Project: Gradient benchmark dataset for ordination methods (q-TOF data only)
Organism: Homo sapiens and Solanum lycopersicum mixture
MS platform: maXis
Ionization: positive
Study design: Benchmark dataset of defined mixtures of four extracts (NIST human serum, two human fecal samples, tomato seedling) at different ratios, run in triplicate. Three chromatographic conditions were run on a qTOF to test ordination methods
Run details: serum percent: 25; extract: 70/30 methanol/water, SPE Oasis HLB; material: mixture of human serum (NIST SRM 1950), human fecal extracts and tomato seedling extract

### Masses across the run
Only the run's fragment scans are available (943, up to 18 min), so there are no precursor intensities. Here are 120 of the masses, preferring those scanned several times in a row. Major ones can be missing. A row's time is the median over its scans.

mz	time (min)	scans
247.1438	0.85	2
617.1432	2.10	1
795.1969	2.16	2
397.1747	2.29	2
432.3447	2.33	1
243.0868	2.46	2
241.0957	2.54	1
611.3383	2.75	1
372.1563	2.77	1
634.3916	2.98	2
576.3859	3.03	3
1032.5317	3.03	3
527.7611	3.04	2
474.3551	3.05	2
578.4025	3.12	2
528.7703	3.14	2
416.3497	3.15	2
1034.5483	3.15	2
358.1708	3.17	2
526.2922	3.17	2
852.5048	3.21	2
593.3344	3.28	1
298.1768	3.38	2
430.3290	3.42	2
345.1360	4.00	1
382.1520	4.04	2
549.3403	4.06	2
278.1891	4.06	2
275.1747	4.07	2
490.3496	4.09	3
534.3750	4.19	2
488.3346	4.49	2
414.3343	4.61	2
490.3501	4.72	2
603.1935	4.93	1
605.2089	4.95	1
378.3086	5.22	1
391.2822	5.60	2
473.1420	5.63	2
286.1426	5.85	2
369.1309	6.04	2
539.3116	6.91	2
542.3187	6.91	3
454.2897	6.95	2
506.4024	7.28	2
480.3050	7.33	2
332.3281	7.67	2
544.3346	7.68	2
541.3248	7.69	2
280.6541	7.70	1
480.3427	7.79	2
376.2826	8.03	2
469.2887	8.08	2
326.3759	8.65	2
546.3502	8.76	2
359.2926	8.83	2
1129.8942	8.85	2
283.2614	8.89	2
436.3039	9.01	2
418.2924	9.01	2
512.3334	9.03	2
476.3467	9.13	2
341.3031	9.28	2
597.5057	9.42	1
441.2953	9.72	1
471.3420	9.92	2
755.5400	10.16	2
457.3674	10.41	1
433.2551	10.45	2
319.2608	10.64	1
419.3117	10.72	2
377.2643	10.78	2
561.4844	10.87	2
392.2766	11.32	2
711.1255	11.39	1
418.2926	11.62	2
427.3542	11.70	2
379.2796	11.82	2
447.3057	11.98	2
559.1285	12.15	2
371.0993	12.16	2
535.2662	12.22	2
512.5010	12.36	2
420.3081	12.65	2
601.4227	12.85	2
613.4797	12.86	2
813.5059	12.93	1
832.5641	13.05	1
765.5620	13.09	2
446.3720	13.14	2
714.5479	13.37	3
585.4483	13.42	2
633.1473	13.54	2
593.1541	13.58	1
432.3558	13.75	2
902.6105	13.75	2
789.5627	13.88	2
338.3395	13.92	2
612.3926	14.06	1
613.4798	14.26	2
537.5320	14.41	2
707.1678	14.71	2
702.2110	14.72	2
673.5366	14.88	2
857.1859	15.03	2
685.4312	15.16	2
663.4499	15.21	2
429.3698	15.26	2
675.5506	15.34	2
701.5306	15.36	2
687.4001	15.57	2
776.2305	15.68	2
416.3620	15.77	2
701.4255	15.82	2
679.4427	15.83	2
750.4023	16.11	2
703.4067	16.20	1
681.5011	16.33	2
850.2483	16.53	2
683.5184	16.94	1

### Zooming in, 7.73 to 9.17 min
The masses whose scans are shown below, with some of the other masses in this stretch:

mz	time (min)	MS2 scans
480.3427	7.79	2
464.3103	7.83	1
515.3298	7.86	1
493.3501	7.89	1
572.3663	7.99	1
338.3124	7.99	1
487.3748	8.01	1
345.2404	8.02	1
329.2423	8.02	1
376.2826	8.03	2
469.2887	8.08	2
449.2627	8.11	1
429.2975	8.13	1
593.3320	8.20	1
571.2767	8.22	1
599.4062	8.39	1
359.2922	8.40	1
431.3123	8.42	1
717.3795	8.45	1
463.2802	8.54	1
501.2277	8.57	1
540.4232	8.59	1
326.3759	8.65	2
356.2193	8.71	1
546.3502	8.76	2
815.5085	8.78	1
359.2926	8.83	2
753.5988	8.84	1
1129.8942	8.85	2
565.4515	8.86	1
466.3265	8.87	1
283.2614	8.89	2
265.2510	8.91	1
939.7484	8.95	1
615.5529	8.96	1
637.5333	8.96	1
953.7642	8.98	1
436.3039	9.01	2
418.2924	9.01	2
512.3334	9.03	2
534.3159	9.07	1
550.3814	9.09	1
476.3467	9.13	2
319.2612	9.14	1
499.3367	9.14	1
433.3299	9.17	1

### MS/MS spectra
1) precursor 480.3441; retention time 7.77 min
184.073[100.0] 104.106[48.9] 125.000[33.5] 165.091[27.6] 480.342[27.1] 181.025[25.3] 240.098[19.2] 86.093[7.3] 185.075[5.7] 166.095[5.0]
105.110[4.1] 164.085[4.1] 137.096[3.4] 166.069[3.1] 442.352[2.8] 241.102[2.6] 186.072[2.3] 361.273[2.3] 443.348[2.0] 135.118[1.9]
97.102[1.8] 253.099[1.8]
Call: Composition C24H51NO6P+; not identified further.
Peak assignments:
480.342 precursor
240.098 C8H19NO5P+
184.073 C5H15NO4P+
181.025 C5H10O5P+
165.091 C10H13O2+
125.000 C2H6O4P+
104.106 C5H14NO+

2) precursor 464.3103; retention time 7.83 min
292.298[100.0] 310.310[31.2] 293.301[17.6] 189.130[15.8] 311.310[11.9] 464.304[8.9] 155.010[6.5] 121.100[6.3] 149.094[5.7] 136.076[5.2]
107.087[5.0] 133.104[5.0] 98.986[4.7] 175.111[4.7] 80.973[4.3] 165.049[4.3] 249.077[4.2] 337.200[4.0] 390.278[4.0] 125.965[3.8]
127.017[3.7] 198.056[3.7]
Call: Likely formula C23H46NO6P ([M+H]+, ion C23H47NO6P+). Class: Glycerophospholipids.
Peak assignments:
390.278 C20H41NO4P+
310.310 C20H40NO+
292.298 C20H38N+
175.111 C12H15O+
155.010 C3H8O5P+
121.100 C9H13+
80.973 H2O3P+
Structure candidates for C23H46NO6P [M+H]+, most likely first:
14% CCCCCC=CCC=CCCCCCCCCNCCOP(=O)(O)OCC(O)CO (in silico)
86% not listed

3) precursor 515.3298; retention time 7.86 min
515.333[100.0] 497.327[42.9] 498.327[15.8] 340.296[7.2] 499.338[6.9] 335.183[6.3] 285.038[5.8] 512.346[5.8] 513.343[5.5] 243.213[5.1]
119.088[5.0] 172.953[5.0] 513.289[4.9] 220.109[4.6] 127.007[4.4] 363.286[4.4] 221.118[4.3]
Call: Composition C29H48NaO6+; not identified further. A better scan would help confirm this.

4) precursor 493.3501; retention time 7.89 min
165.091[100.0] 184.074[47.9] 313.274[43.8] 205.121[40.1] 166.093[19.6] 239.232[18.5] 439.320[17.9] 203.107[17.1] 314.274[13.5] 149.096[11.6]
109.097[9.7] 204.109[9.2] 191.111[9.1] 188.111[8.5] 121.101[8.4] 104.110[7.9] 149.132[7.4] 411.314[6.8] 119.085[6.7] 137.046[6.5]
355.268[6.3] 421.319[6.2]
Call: Mass differences fit 3 H2O to 439.320. Low-mass fragments fit 165.091 C10H13O2+, 149.132 C11H17+, 121.101 C9H13+, 119.085 C9H11+.

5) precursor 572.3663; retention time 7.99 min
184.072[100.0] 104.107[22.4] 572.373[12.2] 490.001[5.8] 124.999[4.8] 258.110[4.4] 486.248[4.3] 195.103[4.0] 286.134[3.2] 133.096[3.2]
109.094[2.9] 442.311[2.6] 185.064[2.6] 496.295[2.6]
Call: LPC 22:4, C30H54NO7P, [M+H]+; lysophosphatidylcholine by its class-specific fragments.
Peak assignments:
572.373 precursor
258.110 C8H21NO6P+
184.072 C5H15NO4P+
124.999 C2H6O4P+
104.107 C5H14NO+

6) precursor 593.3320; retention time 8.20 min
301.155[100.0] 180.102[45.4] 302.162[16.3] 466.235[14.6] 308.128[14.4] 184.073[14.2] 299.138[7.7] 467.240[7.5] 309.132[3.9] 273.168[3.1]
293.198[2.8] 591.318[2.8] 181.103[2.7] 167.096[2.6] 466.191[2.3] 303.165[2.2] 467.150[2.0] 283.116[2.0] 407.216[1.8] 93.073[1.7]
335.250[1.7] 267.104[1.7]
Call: Likely formula C33H44N4O6 ([M+H]+, ion C33H45N4O6+). Class: Tetrapyrroles and derivatives. A better scan would help confirm this.
Peak assignments:
467.240 C28H35O6+
308.128 C19H18NO3+
302.162 C17H22N2O3+•
301.155 C17H21N2O3+
299.138 C17H19N2O3+
180.102 C10H14NO2+

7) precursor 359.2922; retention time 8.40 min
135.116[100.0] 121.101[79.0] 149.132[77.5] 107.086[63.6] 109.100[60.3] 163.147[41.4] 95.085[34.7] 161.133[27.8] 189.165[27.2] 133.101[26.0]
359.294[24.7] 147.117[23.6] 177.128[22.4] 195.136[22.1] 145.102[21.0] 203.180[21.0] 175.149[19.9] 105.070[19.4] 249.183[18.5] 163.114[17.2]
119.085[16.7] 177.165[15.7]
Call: Composition C24H39O2+; not identified further.
Peak assignments:
359.294 precursor
249.183 C16H25O2+
203.180 C15H23+
195.136 C12H19O2+
189.165 C14H21+
175.149 C13H19+
163.147 C12H19+
149.132 C11H17+
147.117 C11H15+
145.102 C11H13+
135.116 C10H15+
133.101 C10H13+
121.101 C9H13+
119.085 C9H11+
109.100 C8H13+
107.086 C8H11+
105.070 C8H9+
95.085 C7H11+

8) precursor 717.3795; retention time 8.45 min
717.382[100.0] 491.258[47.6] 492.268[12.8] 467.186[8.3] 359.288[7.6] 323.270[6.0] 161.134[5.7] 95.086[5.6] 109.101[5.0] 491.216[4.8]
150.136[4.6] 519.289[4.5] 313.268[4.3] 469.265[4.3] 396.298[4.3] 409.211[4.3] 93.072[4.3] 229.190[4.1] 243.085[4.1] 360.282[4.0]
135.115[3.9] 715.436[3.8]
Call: Low-mass fragments fit 109.101 C8H13+, 95.086 C7H11+.

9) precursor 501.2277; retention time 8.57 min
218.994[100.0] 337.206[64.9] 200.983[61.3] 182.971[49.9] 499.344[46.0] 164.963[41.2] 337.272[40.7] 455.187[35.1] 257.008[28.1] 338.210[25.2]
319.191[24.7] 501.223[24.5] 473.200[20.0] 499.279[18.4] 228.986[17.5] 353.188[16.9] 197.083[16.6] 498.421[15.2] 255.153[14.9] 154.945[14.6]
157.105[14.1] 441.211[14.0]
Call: Mass differences fit C2H4 to 473.200, C2H6O to 455.187.

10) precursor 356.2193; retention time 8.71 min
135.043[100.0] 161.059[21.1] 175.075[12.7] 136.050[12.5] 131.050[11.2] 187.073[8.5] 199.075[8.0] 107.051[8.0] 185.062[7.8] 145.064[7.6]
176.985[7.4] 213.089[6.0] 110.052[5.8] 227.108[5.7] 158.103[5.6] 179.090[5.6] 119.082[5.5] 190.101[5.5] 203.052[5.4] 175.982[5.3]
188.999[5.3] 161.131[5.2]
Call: Best ion formula, uncertain: C22H30NO3+.
Peak assignments:
213.089 C14H13O2+
199.075 C13H11O2+
175.075 C11H11O2+
161.131 C12H17+
161.059 C10H9O2+
145.064 C10H9O+
135.043 C8H7O2+

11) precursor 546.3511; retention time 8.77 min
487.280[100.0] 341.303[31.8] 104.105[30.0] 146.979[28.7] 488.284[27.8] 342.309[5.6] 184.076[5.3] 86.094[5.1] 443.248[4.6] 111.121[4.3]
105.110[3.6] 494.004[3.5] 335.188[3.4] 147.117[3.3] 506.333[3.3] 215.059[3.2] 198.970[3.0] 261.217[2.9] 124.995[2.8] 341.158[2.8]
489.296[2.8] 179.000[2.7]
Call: [M+Na]+ of C26H54NO7P. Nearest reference: LPC 18:0; the fit is partial. (lysophosphatidylcholine).
Peak assignments:
487.280 C23H45NaO7P+
341.303 C21H41O3+

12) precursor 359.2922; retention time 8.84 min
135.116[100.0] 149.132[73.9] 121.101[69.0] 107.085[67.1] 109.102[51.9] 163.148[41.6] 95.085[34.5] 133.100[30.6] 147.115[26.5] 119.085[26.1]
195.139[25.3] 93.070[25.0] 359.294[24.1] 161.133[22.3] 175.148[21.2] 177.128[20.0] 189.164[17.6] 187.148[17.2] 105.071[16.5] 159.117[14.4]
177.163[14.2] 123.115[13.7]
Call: Composition C24H39O2+; not identified further. Class: Steroids and steroid derivatives.
Peak assignments:
359.294 precursor
195.139 C12H19O2+
189.164 C14H21+
187.148 C14H19+
177.163 C13H21+
177.128 C12H17O+
175.148 C13H19+
163.148 C12H19+
161.133 C12H17+
159.117 C12H15+
149.132 C11H17+
135.116 C10H15+
133.100 C10H13+
121.101 C9H13+
119.085 C9H11+
109.102 C8H13+
107.085 C8H11+
95.085 C7H11+
93.070 C7H9+

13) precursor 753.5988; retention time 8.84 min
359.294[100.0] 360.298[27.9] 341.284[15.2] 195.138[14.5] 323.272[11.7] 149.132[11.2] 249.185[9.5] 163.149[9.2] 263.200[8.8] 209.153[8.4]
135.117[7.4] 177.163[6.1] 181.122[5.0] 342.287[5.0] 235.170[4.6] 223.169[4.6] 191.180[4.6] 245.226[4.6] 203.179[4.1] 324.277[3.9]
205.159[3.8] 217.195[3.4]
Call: Composition C48H81O6+; not identified further. Class: Steroids and steroid derivatives.
Peak assignments:
359.294 C24H39O2+
341.284 C24H37O+
323.272 C24H35+
263.200 C17H27O2+
249.185 C16H25O2+
245.226 C18H29+
235.170 C15H23O2+
223.169 C14H23O2+
209.153 C13H21O2+
203.179 C15H23+
195.138 C12H19O2+
191.180 C14H23+
181.122 C11H17O2+
177.163 C13H21+
163.149 C12H19+
149.132 C11H17+
135.117 C10H15+

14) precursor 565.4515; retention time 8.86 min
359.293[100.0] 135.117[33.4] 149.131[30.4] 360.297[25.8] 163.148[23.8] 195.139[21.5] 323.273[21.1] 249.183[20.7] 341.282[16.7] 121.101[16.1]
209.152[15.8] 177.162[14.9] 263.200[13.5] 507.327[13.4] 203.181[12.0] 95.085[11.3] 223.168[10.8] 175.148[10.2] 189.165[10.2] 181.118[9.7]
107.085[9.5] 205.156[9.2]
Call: Low-mass fragments fit 163.148 C12H19+, 149.131 C11H17+, 135.117 C10H15+, 121.101 C9H13+, 107.085 C8H11+, 95.085 C7H11+.

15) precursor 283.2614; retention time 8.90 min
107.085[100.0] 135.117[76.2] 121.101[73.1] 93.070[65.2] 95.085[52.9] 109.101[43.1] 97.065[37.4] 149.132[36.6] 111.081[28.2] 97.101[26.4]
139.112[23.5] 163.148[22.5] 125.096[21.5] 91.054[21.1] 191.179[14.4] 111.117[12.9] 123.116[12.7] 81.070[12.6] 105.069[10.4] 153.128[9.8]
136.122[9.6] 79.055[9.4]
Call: Composition C18H35O2+; not identified further. Class: Fatty Acyls.
Peak assignments:
153.128 C10H17O+
149.132 C11H17+
139.112 C9H15O+
135.117 C10H15+
125.096 C8H13O+
123.116 C9H15+
121.101 C9H13+
111.117 C8H15+
111.081 C7H11O+
109.101 C8H13+
107.085 C8H11+
105.069 C8H9+
97.101 C7H13+
97.065 C6H9O+
95.085 C7H11+
93.070 C7H9+
91.054 C7H7+
81.070 C6H9+
79.055 C6H7+

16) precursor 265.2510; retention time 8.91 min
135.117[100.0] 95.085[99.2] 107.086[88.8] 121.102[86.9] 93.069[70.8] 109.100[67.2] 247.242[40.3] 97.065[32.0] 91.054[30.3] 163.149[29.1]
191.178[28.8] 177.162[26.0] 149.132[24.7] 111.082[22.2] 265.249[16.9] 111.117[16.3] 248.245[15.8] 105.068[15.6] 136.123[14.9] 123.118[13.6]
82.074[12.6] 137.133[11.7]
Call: Composition C18H33O+; not identified further.
Peak assignments:
265.249 precursor
247.242 C18H31+
149.132 C11H17+
137.133 C10H17+
135.117 C10H15+
121.102 C9H13+
111.117 C8H15+
107.086 C8H11+
97.065 C6H9O+
95.085 C7H11+
93.069 C7H9+
91.054 C7H7+

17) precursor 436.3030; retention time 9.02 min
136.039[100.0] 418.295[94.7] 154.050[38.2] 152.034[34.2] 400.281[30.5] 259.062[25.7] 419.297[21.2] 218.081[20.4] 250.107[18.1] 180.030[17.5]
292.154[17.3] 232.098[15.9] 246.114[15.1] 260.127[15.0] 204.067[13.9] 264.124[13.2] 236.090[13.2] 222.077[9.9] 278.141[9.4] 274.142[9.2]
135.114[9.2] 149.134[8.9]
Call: Likely formula C25H41NO5 ([M+H]+, ion C25H42NO5+). Class: Benzene and substituted derivatives.
Peak assignments:
418.295 C25H40NO4+
292.154 C16H22NO4+
250.107 C13H16NO4+
236.090 C12H14NO4+
232.098 C13H14NO3+
218.081 C12H12NO3+
180.030 C8H6NO4+
154.050 C7H8NO3+
152.034 C7H6NO3+
136.039 C7H6NO2+
Structure candidates for C25H41NO5 [M+H]+, most likely first:
21% CCCCCCC(O)CCCCCCCCCCC(=O)Nc1ccc(O)c(C(=O)O)c1 (in silico)
79% not listed

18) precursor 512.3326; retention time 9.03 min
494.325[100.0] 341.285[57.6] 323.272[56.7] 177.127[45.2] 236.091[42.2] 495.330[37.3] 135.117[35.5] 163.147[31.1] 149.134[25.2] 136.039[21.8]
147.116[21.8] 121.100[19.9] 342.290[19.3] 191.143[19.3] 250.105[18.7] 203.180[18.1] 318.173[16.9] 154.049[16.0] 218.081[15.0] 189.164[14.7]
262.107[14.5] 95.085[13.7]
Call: Likely formula C31H45NO5 ([M+H]+, ion C31H46NO5+).
Peak assignments:
494.325 C31H44NO4+
323.272 C24H35+
262.107 C14H16NO4+
236.091 C12H14NO4+
218.081 C12H12NO3+
203.180 C15H23+
191.143 C13H19O+
189.164 C14H21+
177.127 C12H17O+
154.049 C7H8NO3+
147.116 C11H15+
136.039 C7H6NO2+
135.117 C10H15+
121.100 C9H13+
95.085 C7H11+
Structure candidates for C31H45NO5 [M+H]+, most likely first:
20% CC(CCC(=O)Nc1ccc(O)c(C(=O)O)c1)C1CCC2C3CCC4CC(O)CCC4(C)C3CCC12C (in silico)
5% CC(CCC(=O)Nc1ccc(O)c(C(=O)O)c1)C1CCC2C3C(O)CC4CCCCC4(C)C3CCC12C
75% not listed

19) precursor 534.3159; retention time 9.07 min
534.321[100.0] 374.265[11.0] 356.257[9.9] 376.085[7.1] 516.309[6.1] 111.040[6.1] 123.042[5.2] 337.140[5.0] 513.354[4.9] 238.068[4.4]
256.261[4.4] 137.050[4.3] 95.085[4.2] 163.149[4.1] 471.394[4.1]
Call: Appears at about the same time as scan 18, and together they fit one molecule, C31H45NO5, as [M+H]+ there and [M+Na]+ here. That would make the ion C31H45NNaO5+.
Peak assignments:
534.321 precursor
516.309 C31H43NNaO4+
374.265 C21H37NNaO3+
337.140 C19H22NaO4+
238.068 C9H13NNaO5+
123.042 C5H8NaO2+
95.085 C7H11+

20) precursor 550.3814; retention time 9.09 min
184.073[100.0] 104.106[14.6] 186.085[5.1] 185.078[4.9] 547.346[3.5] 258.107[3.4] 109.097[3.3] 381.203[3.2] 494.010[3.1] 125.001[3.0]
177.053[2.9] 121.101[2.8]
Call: [M+H]+ of LPC 20:1, C28H56NO7P (rule-based lipid annotation). Double-bond position and branching are not determined.
Peak assignments:
184.073 C5H15NO4P+

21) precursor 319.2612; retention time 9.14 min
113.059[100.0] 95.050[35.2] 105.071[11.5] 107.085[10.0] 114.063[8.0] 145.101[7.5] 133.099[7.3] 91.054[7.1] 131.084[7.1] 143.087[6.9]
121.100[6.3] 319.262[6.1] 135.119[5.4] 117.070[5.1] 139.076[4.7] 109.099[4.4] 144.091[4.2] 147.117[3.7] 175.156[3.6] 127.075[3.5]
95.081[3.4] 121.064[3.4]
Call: Composition C21H35O2+; not identified further.
Peak assignments:
319.262 precursor
145.101 C11H13+
131.084 C10H11+
121.100 C9H13+
117.070 C9H9+
113.059 C6H9O2+
107.085 C8H11+
105.071 C8H9+
95.050 C6H7O+
91.054 C7H7+

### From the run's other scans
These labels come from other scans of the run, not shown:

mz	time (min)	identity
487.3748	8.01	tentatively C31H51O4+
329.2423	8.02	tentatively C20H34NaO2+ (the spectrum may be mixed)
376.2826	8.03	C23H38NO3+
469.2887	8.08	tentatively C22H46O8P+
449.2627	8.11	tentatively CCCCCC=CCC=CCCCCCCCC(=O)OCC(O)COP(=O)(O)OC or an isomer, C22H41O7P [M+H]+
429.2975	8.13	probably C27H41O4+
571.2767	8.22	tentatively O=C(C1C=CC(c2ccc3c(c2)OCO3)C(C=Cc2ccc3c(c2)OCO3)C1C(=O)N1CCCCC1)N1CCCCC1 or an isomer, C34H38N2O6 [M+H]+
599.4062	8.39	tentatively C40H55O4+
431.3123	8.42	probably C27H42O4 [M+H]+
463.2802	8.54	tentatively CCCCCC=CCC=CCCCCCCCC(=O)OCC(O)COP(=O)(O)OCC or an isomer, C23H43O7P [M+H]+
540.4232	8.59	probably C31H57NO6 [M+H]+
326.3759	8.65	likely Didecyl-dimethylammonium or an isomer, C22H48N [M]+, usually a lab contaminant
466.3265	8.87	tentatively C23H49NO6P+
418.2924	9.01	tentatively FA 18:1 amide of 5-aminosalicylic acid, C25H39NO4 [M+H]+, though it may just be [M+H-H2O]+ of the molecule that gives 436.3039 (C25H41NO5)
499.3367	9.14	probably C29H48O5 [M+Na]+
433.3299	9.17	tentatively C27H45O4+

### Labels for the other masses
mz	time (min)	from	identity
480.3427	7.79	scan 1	C24H51NO6P+
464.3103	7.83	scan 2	probably C23H46NO6P [M+H]+
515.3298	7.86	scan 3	probably C29H48NaO6+
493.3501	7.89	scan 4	unknown
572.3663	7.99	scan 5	LPC 22:4, C30H54NO7P [M+H]+
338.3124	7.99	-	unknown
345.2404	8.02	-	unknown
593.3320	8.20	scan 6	probably C33H44N4O6 [M+H]+
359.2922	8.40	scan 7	C24H39O2+
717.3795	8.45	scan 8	unknown
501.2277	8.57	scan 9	unknown
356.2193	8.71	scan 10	tentatively C22H30NO3+
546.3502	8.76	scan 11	tentatively LPC 18:0 or an isomer, C26H54NO7P [M+Na]+
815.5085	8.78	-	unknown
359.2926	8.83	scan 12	C24H39O2+
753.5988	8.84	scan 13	C48H81O6+
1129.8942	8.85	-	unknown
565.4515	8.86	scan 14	unknown
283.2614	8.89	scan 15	C18H35O2+
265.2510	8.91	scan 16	C18H33O+
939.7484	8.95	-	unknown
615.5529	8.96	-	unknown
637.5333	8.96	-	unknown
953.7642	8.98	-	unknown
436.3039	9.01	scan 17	probably C25H41NO5 [M+H]+
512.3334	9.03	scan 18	probably C31H45NO5 [M+H]+
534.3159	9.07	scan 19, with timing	probably [M+Na]+ of the molecule that gives 512.3334 (C31H45NO5)
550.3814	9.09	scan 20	LPC 20:1, C28H56NO7P [M+H]+
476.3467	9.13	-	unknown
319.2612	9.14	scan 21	C21H35O2+

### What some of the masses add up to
- At 9.03 min, 2 masses probably come from one molecule, C31H45NO5: 512.3334 [M+H]+ and 534.3159 [M+Na]+.